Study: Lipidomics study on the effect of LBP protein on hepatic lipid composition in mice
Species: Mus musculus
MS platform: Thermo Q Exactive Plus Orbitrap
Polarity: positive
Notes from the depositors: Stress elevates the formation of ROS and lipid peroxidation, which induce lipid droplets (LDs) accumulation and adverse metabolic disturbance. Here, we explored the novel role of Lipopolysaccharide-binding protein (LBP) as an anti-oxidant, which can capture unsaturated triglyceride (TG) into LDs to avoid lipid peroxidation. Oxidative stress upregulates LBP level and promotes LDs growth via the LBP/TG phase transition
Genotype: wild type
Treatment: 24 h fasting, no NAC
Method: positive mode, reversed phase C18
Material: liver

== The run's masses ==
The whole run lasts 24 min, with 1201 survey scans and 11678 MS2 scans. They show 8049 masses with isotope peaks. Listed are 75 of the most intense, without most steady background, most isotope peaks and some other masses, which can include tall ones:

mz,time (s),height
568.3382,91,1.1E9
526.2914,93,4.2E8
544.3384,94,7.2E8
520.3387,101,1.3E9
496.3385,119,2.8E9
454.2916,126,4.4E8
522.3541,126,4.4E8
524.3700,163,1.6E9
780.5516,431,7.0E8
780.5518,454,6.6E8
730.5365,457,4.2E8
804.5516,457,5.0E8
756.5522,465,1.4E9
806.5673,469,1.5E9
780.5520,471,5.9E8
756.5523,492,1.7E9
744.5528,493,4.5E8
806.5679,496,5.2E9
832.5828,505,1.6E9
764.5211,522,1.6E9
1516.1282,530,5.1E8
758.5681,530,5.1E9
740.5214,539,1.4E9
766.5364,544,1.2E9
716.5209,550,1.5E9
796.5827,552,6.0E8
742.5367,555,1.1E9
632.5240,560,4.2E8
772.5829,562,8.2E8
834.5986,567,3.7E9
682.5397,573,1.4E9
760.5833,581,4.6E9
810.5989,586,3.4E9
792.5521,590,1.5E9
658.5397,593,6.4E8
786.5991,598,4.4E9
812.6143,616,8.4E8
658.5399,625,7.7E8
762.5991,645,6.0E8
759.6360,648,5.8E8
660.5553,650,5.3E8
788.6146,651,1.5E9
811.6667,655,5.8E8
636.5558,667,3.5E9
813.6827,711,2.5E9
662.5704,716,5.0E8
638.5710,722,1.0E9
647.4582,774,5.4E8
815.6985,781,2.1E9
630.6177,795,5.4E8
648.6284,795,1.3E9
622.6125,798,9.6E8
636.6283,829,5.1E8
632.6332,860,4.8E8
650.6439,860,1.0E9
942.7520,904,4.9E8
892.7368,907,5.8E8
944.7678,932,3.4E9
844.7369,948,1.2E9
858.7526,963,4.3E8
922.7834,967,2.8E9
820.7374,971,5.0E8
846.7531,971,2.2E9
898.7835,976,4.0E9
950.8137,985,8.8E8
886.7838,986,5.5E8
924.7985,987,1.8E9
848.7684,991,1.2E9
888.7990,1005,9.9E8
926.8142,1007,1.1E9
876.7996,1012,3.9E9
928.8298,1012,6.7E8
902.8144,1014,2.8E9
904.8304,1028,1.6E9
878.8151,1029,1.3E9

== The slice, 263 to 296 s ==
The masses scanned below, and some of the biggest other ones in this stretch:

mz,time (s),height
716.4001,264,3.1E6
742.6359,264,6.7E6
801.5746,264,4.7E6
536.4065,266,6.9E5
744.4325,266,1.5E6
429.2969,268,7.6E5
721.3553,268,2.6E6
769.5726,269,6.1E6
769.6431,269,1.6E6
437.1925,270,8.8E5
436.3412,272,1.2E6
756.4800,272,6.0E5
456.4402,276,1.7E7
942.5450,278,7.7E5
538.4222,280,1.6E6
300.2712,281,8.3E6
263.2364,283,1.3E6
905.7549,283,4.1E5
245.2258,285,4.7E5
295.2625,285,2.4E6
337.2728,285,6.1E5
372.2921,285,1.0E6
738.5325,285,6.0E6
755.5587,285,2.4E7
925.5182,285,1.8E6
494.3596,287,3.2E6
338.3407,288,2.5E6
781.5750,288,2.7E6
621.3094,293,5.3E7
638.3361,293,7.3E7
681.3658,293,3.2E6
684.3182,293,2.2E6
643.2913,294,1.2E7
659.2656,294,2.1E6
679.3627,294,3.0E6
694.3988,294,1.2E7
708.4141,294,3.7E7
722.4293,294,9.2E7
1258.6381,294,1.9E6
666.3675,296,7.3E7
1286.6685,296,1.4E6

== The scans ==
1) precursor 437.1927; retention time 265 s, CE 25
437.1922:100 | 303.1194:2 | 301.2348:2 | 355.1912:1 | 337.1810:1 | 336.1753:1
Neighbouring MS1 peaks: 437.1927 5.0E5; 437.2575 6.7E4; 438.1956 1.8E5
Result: Tentative composition C24H30NaO6+. A better scan would help confirm this.
Peaks: 303.1194 C15H20NaO5+; 337.1810 C22H25O3+; 355.1912 C22H27O4+; 437.1922 C24H30NaO6+ precursor
Structure candidates for C24H30O6 [M+Na]+, most likely first: CCc1ccc(C2OC3COC(c4ccc(CC)cc4)OC3C(C(O)CO)O2)cc1 9%; Dimethyldibenzylidene sorbitol, Cc1ccc(C2OC3COC(c4ccc(C)c(C)c4)OC3C(C(O)CO)O2)cc1C 6%; something else 85%

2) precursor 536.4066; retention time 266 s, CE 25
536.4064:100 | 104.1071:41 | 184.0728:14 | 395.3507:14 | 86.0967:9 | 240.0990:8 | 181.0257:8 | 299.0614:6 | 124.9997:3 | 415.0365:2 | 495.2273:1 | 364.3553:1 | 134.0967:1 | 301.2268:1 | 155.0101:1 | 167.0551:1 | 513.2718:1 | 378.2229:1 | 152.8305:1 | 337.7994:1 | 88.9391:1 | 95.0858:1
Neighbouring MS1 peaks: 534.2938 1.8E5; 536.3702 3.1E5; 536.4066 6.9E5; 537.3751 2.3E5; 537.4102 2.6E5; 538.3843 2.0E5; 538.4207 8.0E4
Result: A weak lead: LPC O-20:1, C28H58NO6P, [M+H]+.
Peaks: 86.0967 C5H12N+; 104.1071 C5H14NO+; 124.9997 C2H6O4P+; 181.0257 C5H10O5P+; 184.0728 C5H15NO4P+; 240.0990 C8H19NO5P+; 536.4064 C28H59NO6P+ precursor

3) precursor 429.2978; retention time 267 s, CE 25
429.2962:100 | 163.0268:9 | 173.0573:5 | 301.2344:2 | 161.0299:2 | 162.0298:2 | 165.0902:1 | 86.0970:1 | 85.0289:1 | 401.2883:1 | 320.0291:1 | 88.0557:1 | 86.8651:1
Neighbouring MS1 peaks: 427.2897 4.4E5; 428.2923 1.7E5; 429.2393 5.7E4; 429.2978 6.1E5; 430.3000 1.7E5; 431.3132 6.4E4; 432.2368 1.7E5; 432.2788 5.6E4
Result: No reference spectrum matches. No confident formula. Small ions: 86.0970 C5H12N+, 85.0289 C4H5O2+.

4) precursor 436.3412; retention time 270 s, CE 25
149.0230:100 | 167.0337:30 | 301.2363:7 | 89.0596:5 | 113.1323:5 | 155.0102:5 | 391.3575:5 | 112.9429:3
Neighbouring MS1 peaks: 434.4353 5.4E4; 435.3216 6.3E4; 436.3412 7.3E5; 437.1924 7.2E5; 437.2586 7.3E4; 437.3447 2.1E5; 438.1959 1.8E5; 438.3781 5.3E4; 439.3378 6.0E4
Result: C26H46NO4+; most likely C26H42O4 as [M+NH4]+. No structure assigned.
Peaks: 113.1323 C8H17+; 149.0230 C8H5O3+; 167.0337 C8H7O4+
Structure candidates for C26H42O4 [M+NH4]+, most likely first: Dinonyl phthalate, CCCCCCCCCOC(=O)c1ccccc1C(=O)OCCCCCCCCC 10%; dinonan-2-yl benzene-1,3-dicarboxylate, CCCCCCCC(C)OC(=O)c1cccc(C(=O)OC(C)CCCCCCC)c1 3%; Di(2,6-dimethyl-4-heptyl) phthalate, CC(C)CC(CC(C)C)OC(=O)c1ccccc1C(=O)OC(CC(C)C)CC(C)C 3%; something else 84%

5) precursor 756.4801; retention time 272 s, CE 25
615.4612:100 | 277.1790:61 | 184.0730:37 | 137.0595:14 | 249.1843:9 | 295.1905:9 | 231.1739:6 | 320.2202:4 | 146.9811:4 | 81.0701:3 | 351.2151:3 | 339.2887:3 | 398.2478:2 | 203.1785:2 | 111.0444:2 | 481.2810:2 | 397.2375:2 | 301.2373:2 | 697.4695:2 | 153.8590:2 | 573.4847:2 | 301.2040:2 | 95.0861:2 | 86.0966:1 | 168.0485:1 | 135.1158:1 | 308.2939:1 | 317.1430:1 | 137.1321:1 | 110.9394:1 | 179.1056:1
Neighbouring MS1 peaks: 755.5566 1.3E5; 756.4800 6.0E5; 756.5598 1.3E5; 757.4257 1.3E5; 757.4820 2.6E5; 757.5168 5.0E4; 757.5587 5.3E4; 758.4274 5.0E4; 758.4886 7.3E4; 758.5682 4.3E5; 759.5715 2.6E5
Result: Tentative composition C40H71NO10P+. Class: Glycerophospholipids.
Peaks: 137.0595 C8H9O2+; 184.0730 C5H15NO4P+; 231.1739 C16H23O+; 249.1843 C16H25O2+; 277.1790 C17H25O3+; 295.1905 C17H27O4+

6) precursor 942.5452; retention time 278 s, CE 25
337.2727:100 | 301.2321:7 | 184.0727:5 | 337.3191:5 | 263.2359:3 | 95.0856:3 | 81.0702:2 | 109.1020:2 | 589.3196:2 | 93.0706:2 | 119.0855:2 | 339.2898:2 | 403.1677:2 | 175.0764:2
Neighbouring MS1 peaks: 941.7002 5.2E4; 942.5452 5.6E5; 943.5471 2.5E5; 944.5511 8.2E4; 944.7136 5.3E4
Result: Tentative composition C45H86NO15P2+. Another ion of the same compound would help confirm this.

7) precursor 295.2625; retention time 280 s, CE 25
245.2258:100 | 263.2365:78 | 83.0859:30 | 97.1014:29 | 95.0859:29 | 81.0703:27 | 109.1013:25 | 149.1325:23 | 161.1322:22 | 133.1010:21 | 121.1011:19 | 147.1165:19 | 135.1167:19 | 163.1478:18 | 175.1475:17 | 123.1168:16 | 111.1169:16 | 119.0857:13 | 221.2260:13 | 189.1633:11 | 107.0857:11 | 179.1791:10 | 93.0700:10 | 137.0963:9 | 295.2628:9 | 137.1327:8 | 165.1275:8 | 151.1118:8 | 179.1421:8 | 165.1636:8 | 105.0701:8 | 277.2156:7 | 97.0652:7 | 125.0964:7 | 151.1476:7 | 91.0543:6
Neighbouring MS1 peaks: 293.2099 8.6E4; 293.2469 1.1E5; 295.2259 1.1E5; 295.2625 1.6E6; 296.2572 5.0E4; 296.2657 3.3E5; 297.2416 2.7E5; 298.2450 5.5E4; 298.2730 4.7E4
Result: C19H35O2+; most likely C19H34O2 as [M+H]+. No structure assigned.
Peaks: 81.0703 C6H9+; 83.0859 C6H11+; 91.0543 C7H7+; 93.0700 C7H9+; 95.0859 C7H11+; 97.0652 C6H9O+; 97.1014 C7H13+; 105.0701 C8H9+; 107.0857 C8H11+; 109.1013 C8H13+; 111.1169 C8H15+; 119.0857 C9H11+; 121.1011 C9H13+; 123.1168 C9H15+; 125.0964 C8H13O+; 133.1010 C10H13+; 135.1167 C10H15+; 137.0963 C9H13O+; 137.1327 C10H17+; 147.1165 C11H15+; 149.1325 C11H17+; 151.1118 C10H15O+; 151.1476 C11H19+; 161.1322 C12H17+; 163.1478 C12H19+; 165.1275 C11H17O+; 165.1636 C12H21+; 179.1791 C13H23+; 221.2260 C16H29+; 245.2258 C18H29+; 263.2365 C18H31O+; 295.2628 C19H35O2+ precursor

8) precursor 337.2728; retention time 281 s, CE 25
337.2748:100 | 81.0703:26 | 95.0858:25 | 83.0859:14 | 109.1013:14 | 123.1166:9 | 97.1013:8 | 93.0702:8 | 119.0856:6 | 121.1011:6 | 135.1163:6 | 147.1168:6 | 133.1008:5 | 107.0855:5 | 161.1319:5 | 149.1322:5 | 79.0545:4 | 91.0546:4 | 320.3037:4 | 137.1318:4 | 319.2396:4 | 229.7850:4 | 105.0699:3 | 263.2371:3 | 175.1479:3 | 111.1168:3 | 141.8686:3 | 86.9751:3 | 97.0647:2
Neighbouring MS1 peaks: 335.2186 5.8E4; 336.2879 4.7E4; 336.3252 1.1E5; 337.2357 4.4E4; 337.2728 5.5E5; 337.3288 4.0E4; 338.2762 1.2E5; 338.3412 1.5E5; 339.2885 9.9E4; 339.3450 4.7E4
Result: C21H37O3+; most likely C21H38O4 as [M+H-H2O]+. No structure assigned.
Peaks: 79.0545 C6H7+; 81.0703 C6H9+; 83.0859 C6H11+; 91.0546 C7H7+; 93.0702 C7H9+; 95.0858 C7H11+; 97.0647 C6H9O+; 97.1013 C7H13+; 105.0699 C8H9+; 107.0855 C8H11+; 109.1013 C8H13+; 111.1168 C8H15+; 119.0856 C9H11+; 121.1011 C9H13+; 123.1166 C9H15+; 133.1008 C10H13+; 135.1163 C10H15+; 137.1318 C10H17+; 147.1168 C11H15+; 149.1322 C11H17+; 161.1319 C12H17+; 175.1479 C13H19+; 263.2371 C18H31O+; 337.2748 C21H37O3+ precursor

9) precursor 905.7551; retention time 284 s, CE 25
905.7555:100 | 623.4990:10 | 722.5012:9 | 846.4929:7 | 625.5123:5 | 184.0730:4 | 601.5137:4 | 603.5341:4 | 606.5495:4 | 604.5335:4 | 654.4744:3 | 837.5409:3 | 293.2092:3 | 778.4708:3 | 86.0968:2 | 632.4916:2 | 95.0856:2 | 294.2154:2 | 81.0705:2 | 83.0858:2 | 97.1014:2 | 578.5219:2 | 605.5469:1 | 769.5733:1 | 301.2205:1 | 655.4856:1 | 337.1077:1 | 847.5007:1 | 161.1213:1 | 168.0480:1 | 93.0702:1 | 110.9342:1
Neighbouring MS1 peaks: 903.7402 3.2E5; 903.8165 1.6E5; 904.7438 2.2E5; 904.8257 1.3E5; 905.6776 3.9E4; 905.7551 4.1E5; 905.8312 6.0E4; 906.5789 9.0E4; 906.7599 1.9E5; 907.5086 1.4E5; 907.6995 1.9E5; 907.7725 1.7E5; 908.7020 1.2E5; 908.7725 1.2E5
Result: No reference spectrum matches. No confident formula. Small ions: 97.1014 C7H13+, 95.0856 C7H11+, 93.0702 C7H9+, 86.0968 C5H12N+, 83.0858 C6H11+, 81.0705 C6H9+.

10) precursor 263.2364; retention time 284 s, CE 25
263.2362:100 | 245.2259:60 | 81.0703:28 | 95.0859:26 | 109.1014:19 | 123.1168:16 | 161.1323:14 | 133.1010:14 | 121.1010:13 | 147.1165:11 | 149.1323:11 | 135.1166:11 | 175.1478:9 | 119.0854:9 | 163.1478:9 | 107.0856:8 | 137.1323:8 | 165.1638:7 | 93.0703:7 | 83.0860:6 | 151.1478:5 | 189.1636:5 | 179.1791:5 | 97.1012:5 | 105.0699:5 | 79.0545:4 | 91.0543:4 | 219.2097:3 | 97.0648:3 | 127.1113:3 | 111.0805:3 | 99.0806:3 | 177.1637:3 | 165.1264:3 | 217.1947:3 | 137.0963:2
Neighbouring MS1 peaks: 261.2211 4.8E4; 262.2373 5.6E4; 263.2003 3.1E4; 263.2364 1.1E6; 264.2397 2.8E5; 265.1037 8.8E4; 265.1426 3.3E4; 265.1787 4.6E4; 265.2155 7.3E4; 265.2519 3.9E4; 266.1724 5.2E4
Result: Appears at about the same time as scan 7, which has this ion among its fragments, so it may be a piece broken off in the ion source. Going by this scan only: Composition C18H31O+; not identified further. Class: Fatty Acyls. Possibly formed in the source.
Peaks: 79.0545 C6H7+; 81.0703 C6H9+; 83.0860 C6H11+; 91.0543 C7H7+; 93.0703 C7H9+; 95.0859 C7H11+; 97.0648 C6H9O+; 97.1012 C7H13+; 99.0806 C6H11O+; 105.0699 C8H9+; 107.0856 C8H11+; 109.1014 C8H13+; 111.0805 C7H11O+; 119.0854 C9H11+; 121.1010 C9H13+; 123.1168 C9H15+; 127.1113 C8H15O+; 133.1010 C10H13+; 135.1166 C10H15+; 137.0963 C9H13O+; 137.1323 C10H17+; 147.1165 C11H15+; 149.1323 C11H17+; 151.1478 C11H19+; 161.1323 C12H17+; 163.1478 C12H19+; 165.1638 C12H21+; 175.1478 C13H19+; 177.1637 C13H21+; 179.1791 C13H23+; 189.1636 C14H21+; 217.1947 C16H25+; 245.2259 C18H29+; 263.2362 C18H31O+ precursor

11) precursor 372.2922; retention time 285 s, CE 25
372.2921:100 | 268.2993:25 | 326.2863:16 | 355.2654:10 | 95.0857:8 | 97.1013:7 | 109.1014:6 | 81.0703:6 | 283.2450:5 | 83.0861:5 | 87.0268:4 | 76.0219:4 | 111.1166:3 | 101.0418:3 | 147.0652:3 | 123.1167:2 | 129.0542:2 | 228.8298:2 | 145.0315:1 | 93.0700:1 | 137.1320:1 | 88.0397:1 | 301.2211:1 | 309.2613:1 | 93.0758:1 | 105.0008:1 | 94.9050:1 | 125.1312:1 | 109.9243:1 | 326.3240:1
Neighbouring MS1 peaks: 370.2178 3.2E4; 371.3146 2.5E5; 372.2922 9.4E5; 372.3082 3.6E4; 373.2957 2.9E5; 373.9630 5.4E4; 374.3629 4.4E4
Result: C21H42NO2S+; most likely C21H41NO2S as [M+H]+. No structure assigned. Class: Carboxylic acids and derivatives.
Peaks: 76.0219 C2H6NS+; 81.0703 C6H9+; 83.0861 C6H11+; 87.0268 C4H7S+; 88.0397 C3H6NO2+; 93.0700 C7H9+; 95.0857 C7H11+; 97.1013 C7H13+; 101.0418 C5H9S+; 109.1014 C8H13+; 111.1166 C8H15+; 123.1167 C9H15+; 137.1320 C10H17+; 145.0315 C6H9O2S+; 268.2993 C18H38N+; 283.2450 C18H35S+; 301.2211 C17H33O2S+; 309.2613 C20H37S+; 372.2921 C21H42NO2S+ precursor
Structure candidates for C21H41NO2S [M+H]+, most likely first: CCCCCCCCCCCCCCCCCC1NC(C(=O)O)CS1 (in silico) 22%; something else 78%

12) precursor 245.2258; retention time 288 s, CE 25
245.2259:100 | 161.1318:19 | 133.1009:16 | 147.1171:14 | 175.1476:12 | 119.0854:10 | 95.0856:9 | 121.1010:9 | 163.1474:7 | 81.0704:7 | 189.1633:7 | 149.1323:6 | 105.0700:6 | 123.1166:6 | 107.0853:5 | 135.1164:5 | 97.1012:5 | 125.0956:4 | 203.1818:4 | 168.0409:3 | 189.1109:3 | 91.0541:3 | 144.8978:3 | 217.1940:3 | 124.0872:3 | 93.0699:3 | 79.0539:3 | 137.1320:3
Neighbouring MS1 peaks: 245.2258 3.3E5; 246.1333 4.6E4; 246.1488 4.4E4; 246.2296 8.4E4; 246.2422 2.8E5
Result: Comes out with scan 7, whose fragments include this mass, so it may be a piece formed before the scan. Going by this scan only: Composition C18H29+; not identified further.
Peaks: 79.0539 C6H7+; 81.0704 C6H9+; 91.0541 C7H7+; 93.0699 C7H9+; 95.0856 C7H11+; 97.1012 C7H13+; 105.0700 C8H9+; 107.0853 C8H11+; 119.0854 C9H11+; 121.1010 C9H13+; 123.1166 C9H15+; 133.1009 C10H13+; 135.1164 C10H15+; 137.1320 C10H17+; 147.1171 C11H15+; 149.1323 C11H17+; 161.1318 C12H17+; 163.1474 C12H19+; 175.1476 C13H19+; 189.1633 C14H21+; 245.2259 C18H29+ precursor
Structure candidates for C18H30O [M+H-H2O]+, most likely first: octadeca-7,9,12,15-tetraen-6-ol, CCC=CCC=CCC=CC=CC(O)CCCCC 26%; octadeca-3,6,10,12-tetraen-9-ol, CCC=CCC=CCC(O)C=CC=CCCCCC 6%; octadeca-4,6,9,12-tetraen-3-ol, CCCCCC=CCC=CCC=CC=CC(O)CC 4%; something else 64%

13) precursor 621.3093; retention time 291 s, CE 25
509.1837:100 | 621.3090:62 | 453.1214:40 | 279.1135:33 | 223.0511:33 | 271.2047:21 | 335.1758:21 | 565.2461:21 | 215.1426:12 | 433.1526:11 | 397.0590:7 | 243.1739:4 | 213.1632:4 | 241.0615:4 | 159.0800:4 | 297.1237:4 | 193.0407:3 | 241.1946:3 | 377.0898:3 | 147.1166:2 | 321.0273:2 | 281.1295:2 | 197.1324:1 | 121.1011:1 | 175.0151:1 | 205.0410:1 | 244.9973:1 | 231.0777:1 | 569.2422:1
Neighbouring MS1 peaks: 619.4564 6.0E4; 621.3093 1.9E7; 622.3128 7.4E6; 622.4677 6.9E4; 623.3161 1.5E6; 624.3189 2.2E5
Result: C33H51O7P2+; most likely C33H50O7P2 as [M+H]+. No structure assigned.

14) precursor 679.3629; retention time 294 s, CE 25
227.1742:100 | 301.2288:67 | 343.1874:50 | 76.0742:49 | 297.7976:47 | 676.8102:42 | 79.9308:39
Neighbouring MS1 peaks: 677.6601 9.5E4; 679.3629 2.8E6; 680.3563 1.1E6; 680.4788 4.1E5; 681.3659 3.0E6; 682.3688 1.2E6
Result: Tentative composition C35H57N2O7P2+. Another ion of the same compound would help confirm this.

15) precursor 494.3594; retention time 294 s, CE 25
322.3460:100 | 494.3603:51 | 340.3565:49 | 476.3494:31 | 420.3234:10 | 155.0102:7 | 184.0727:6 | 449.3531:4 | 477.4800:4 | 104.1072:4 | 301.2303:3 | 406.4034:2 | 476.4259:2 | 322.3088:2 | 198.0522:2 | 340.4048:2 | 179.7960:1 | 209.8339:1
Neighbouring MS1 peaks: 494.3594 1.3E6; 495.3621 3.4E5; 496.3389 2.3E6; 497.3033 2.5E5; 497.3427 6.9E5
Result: Lipid LPE O-20:1 (C25H52NO6P, [M+H]+); chains and positions are not fixed.
Peaks: 104.1072 C5H14NO+; 155.0102 C3H8O5P+; 184.0727 C5H15NO4P+; 322.3460 C22H44N+; 340.3565 C22H46NO+; 420.3234 C22H47NO4P+; 476.3494 C25H51NO5P+; 494.3603 C25H53NO6P+ precursor

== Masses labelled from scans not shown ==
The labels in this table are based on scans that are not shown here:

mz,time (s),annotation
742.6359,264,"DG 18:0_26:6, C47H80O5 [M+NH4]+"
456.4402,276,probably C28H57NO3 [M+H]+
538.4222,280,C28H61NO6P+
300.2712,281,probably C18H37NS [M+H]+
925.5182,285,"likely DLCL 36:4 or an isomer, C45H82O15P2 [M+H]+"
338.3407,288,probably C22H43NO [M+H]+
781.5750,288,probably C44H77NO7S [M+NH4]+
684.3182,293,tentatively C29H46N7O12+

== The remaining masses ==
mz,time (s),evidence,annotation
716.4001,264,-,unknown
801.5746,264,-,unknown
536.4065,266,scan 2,"tentatively LPC O-20:1, C28H58NO6P [M+H]+"
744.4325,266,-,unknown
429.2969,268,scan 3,unknown
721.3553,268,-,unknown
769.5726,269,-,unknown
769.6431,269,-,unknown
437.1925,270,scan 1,tentatively C24H30NaO6+
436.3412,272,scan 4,probably C26H42O4 [M+NH4]+
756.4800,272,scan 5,tentatively C40H71NO10P+
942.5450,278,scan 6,tentatively C45H86NO15P2+
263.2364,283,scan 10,C18H31O+
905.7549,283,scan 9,unknown
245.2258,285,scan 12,C18H29+
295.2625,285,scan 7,probably C19H34O2 [M+H]+
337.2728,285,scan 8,probably C21H38O4 [M+H-H2O]+
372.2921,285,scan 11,probably C21H41NO2S [M+H]+
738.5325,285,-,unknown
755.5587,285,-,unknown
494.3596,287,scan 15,"LPE O-20:1, C25H52NO6P [M+H]+"
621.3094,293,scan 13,probably C33H50O7P2 [M+H]+
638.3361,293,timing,probably [M+NH4]+ of the molecule that gives 621.3094 (C33H50O7P2)
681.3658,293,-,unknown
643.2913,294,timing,probably [M+Na]+ of the molecule that gives 621.3094 (C33H50O7P2)
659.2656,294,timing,probably [M+K]+ of the molecule that gives 621.3094 (C33H50O7P2)
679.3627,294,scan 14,tentatively C35H57N2O7P2+
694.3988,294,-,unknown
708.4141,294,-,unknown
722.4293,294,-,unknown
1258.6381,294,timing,probably [2M+NH4]+ of the molecule that gives 621.3094 (C33H50O7P2)
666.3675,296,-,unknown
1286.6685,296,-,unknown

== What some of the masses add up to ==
- At 293 s, 5 masses probably come from one molecule, C33H50O7P2: 621.3094 [M+H]+, 643.2913 [M+Na]+, 638.3361 [M+NH4]+, 659.2656 [M+K]+ and 1258.6381 [2M+NH4]+.